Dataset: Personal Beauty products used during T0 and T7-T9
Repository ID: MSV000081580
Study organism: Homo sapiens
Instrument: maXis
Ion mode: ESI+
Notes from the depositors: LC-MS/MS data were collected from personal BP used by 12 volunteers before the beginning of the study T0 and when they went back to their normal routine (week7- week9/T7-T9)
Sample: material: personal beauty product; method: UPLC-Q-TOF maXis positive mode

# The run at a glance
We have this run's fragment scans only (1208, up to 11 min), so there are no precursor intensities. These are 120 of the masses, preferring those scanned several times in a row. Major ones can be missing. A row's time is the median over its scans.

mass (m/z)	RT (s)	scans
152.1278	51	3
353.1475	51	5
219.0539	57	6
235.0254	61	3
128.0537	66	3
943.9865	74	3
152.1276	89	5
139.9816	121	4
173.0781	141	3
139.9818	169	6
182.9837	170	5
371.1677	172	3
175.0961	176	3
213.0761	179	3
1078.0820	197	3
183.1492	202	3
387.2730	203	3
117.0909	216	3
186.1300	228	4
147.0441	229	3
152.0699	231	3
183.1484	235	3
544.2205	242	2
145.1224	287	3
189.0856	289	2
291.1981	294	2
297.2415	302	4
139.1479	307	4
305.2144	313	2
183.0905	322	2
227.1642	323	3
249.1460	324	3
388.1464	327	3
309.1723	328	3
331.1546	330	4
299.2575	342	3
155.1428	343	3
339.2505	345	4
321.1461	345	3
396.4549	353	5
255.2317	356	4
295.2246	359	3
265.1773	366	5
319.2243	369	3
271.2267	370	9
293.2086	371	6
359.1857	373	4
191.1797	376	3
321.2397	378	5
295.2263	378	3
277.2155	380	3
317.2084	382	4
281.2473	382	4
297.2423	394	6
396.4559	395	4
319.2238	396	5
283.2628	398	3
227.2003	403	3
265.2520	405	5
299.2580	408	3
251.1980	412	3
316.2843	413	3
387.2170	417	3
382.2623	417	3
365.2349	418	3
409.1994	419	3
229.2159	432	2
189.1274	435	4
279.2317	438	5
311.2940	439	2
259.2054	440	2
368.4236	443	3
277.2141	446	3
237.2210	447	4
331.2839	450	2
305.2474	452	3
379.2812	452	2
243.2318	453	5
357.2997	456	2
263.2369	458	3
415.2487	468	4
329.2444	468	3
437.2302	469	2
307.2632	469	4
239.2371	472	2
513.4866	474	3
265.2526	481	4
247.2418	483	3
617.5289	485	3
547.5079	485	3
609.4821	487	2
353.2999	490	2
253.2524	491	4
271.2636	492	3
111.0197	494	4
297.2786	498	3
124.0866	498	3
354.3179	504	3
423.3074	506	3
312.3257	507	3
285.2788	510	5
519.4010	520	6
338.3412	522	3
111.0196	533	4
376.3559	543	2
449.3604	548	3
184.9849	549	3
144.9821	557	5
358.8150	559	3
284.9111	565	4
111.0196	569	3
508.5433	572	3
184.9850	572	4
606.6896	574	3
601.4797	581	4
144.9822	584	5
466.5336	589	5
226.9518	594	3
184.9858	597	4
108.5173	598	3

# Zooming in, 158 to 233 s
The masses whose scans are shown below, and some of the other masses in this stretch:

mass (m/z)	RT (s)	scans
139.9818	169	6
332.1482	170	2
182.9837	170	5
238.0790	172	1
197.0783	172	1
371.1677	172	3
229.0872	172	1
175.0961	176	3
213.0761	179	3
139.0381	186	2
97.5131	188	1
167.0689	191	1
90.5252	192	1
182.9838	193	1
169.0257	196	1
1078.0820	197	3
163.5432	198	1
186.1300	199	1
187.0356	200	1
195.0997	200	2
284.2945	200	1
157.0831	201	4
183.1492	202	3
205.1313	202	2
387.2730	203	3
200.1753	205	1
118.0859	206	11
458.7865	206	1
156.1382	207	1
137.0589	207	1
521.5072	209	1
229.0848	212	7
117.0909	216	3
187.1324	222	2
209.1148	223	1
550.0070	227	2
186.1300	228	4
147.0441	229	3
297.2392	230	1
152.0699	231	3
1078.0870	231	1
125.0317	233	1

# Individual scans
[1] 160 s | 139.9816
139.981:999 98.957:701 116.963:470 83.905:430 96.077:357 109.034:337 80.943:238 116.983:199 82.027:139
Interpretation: Reads as inorganic or metal-containing ion. This scan alone may not settle the call.

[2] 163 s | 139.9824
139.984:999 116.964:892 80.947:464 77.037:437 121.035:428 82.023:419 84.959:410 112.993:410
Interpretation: Reads as inorganic or metal-containing ion. This scan alone may not settle the call.

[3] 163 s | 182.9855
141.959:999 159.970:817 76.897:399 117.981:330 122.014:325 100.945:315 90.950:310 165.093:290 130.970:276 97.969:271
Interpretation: Reads as inorganic or metal-containing ion. This scan alone may not settle the call.

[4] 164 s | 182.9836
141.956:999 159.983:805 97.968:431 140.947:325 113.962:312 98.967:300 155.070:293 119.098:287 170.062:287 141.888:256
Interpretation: Reads as inorganic or metal-containing ion. This scan alone may not settle the call.

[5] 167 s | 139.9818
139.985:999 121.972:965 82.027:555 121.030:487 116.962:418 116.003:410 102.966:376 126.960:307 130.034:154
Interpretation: Reads as inorganic or metal-containing ion. This scan alone may not settle the call.

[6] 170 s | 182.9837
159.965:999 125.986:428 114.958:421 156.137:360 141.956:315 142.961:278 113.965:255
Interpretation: Reads as inorganic or metal-containing ion. This scan alone may not settle the call.

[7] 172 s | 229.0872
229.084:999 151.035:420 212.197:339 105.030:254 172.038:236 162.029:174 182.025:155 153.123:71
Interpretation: The ion is C14H13O3+. This scan alone may not settle the call. Much of the strong signal is not assigned to this ion.

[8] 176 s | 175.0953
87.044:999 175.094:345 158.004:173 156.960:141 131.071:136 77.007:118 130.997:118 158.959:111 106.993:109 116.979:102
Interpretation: Best ion formula, uncertain: C8H15O4+. This scan alone may not settle the call.

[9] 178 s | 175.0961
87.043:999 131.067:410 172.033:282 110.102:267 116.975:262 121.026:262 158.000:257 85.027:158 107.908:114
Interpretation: Best ion formula, uncertain: C8H15O4+. Much of the strong signal is not assigned to this ion.

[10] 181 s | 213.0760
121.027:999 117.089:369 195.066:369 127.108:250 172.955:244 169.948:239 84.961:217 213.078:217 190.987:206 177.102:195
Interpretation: Mass differences fit H2O to 195.066. Assigned ions: 195.066 C10H11O4+, 121.027 C7H5O2+. Best ion formula, uncertain: C10H13O5+.

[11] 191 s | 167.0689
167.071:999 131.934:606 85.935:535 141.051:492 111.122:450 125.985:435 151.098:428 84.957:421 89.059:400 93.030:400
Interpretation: Best ion formula, uncertain: C9H11O3+. This scan alone may not settle the call. Much of the strong signal is not assigned to this ion.

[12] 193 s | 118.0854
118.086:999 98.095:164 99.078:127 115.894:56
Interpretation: Best ion formula, uncertain: C5H12NO2+. This scan alone may not settle the call.

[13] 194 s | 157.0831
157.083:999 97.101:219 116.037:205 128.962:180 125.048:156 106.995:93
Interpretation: Best ion formula, uncertain: C6H14NaO3+. This ion alone may not settle the call.

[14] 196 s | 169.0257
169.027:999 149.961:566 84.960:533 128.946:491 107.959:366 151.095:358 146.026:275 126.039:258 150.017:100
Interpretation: The ion is C9H6NaO2+. This ion alone may not settle the call. Much of the strong signal is not assigned to this ion.

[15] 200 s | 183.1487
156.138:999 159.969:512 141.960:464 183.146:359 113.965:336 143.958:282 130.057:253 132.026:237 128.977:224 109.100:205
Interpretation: Mass differences fit HCN to 156.138. The ion is C10H19N2O+. This scan alone may not settle the call. Much of the strong signal is not assigned to this ion.

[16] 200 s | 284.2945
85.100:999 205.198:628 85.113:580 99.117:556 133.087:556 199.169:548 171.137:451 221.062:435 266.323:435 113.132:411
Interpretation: Best ion formula, uncertain: C18H38NO+. Much of the strong signal is not assigned to this ion.

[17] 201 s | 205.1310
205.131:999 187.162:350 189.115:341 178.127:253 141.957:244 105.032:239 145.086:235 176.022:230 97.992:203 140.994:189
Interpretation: Best ion formula, uncertain: C10H18N2NaO+. This scan alone may not settle the call. Much of the strong signal is not assigned to this ion.

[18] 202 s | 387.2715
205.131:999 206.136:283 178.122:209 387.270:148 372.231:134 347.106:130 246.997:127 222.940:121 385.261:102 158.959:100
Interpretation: Fragments: 205.131 C10H18N2NaO+, 178.122 C11H16NO+. Best ion formula, uncertain: C20H36N4NaO2+.

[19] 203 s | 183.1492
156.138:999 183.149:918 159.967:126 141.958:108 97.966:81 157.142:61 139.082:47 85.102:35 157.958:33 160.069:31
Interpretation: Mass differences fit HCN to 156.138. Likely formula C10H18N2O ([M+H]+, ion C10H19N2O+). This scan alone may not settle the call.

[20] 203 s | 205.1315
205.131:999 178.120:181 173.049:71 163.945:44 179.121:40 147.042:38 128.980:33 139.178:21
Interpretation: Comes out with scan 19, and the two masses fit one molecule, C10H18N2O, as [M+H]+ there and [M+Na]+ here. So this ion is probably C10H18N2NaO+.

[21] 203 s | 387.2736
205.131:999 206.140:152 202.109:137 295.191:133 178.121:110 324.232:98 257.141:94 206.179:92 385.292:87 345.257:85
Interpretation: Comes out with scan 19, and the two masses fit one molecule, C10H18N2O, as [M+H]+ there and [2M+Na]+ here. That would make the ion C20H36N4NaO2+.

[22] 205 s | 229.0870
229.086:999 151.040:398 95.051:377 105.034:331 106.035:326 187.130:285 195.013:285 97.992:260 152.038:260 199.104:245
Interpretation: Mass differences fit C6H6 to 151.040. Best ion formula, uncertain: C14H13O3+. Much of the strong signal is not assigned to this ion.

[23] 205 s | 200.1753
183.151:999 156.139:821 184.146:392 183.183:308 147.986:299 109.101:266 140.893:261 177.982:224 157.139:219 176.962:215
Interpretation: Elutes with scan 19, and together they fit one molecule, C10H18N2O, as [M+H]+ there and [M+NH4]+ here. That would make the ion C10H22N3O+.

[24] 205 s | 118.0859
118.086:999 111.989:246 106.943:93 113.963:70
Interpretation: Best ion formula, uncertain: C5H12NO2+. This scan alone may not settle the call.

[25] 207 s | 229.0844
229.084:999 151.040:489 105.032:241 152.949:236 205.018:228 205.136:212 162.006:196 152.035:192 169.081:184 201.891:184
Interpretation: Best ion formula, uncertain: C14H13O3+. This scan alone may not settle the call. Much of the strong signal is not assigned to this ion.

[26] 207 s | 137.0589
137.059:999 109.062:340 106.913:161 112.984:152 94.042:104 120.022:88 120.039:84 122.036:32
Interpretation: The ion is C8H9O2+. This scan alone may not settle the call.

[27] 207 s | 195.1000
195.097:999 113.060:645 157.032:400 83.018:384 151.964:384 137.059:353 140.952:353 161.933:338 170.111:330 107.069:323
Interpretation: Best ion formula, uncertain: C9H16NaO3+. This ion alone may not settle the call.

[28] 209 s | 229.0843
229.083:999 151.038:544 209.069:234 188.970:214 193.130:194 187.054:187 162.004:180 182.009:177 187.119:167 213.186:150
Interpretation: Mass differences fit C6H6 to 151.038. The ion is C14H13O3+. This scan alone may not settle the call.

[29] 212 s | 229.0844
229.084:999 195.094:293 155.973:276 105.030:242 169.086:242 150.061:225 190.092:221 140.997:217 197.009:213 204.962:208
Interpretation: The ion is C14H13O3+. This scan alone may not settle the call. Much of the strong signal is not assigned to this ion.

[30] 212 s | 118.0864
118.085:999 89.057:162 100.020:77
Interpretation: Best ion formula, uncertain: C5H12NO2+. This scan alone may not settle the call.

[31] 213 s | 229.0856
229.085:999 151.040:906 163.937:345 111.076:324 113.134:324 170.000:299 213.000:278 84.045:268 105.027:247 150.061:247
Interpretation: The ion is C14H13O3+. This scan alone may not settle the call. Much of the strong signal is not assigned to this ion.

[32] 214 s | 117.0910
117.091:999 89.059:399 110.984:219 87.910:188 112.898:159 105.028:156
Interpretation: Mass differences fit C2H4 to 89.059. Likely formula C6H12O2 ([M+H]+, ion C6H13O2+).

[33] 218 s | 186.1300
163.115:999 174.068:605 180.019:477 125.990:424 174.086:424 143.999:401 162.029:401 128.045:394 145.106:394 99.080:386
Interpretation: No confident match or formula.

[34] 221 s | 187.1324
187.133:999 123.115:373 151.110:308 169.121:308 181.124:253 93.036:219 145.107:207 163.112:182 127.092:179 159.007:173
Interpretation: Mass differences fit H2O to 169.121, CH2O2 + H2O to 123.115. The ion is C10H19O3+.

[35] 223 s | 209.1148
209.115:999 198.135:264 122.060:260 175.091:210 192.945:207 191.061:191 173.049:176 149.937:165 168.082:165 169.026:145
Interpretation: Best ion formula, uncertain: C10H18NaO3+. This ion alone may not settle the call. Much of the strong signal is not assigned to this ion.

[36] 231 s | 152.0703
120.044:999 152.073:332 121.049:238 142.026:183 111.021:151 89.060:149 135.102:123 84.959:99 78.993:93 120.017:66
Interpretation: Likely formula C8H9NO2 ([M+H]+, ion C8H10NO2+).
Ranked candidates for C8H9NO2 [M+H]+: 3-methoxy-4-methyliminocyclohexa-2,5-dien-1-one, CN=C1C=CC(=O)C=C1OC (0.22); Methyl anthranilate, COC(=O)c1ccccc1N (0.19); (4-methoxycarbonylcyclohexa-2,4-dien-1-ylidene)azanide, COC(=O)C1=CCC(=N)C=C1 (0.05); other (0.54)

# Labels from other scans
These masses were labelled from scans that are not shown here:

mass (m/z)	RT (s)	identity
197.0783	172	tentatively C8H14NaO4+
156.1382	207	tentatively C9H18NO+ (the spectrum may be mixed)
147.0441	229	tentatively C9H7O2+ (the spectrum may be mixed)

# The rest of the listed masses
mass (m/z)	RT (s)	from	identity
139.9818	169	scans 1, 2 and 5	probably an inorganic or metal-containing ion
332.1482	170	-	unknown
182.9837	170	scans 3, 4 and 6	probably an inorganic or metal-containing ion
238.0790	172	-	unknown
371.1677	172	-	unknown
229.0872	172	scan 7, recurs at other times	probably C14H13O3+ (the spectrum may be mixed) (perhaps background, or a peak's tail)
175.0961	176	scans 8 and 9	tentatively C8H15O4+
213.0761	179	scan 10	tentatively C10H13O5+
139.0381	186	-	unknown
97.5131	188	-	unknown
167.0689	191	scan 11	tentatively C9H11O3+ (the spectrum may be mixed)
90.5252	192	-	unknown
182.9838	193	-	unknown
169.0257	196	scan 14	probably C9H6NaO2+ (the spectrum may be mixed)
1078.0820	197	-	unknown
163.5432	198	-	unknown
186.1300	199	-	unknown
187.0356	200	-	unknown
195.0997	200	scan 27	tentatively C9H16NaO3+
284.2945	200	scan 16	tentatively C18H38NO+ (the spectrum may be mixed)
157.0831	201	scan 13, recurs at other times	tentatively C6H14NaO3+ (perhaps background, or a peak's tail)
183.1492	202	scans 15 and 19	probably C10H18N2O [M+H]+
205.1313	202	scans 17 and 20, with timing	probably [M+Na]+ of the molecule that gives 183.1492 (C10H18N2O)
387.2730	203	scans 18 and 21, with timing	probably [2M+Na]+ of the molecule that gives 183.1492 (C10H18N2O)
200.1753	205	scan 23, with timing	probably [M+NH4]+ of the molecule that gives 183.1492 (C10H18N2O)
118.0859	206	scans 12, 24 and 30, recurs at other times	tentatively C5H12NO2+ (perhaps background, or a peak's tail)
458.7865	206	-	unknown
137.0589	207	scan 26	probably C8H9O2+
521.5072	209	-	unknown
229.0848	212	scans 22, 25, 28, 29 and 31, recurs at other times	tentatively C14H13O3+ (the spectrum may be mixed) (perhaps background, or a peak's tail)
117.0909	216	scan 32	probably C6H12O2 [M+H]+
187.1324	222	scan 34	probably C10H19O3+
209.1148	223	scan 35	tentatively C10H18NaO3+ (the spectrum may be mixed)
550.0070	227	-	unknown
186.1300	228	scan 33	unknown
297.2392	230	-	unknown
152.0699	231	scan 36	probably C8H9NO2 [M+H]+
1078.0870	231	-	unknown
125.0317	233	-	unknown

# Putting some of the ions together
- At 202 s, 4 masses probably come from one molecule, C10H18N2O: 183.1492 [M+H]+, 205.1313 [M+Na]+, 200.1753 [M+NH4]+ and 387.2730 [2M+Na]+.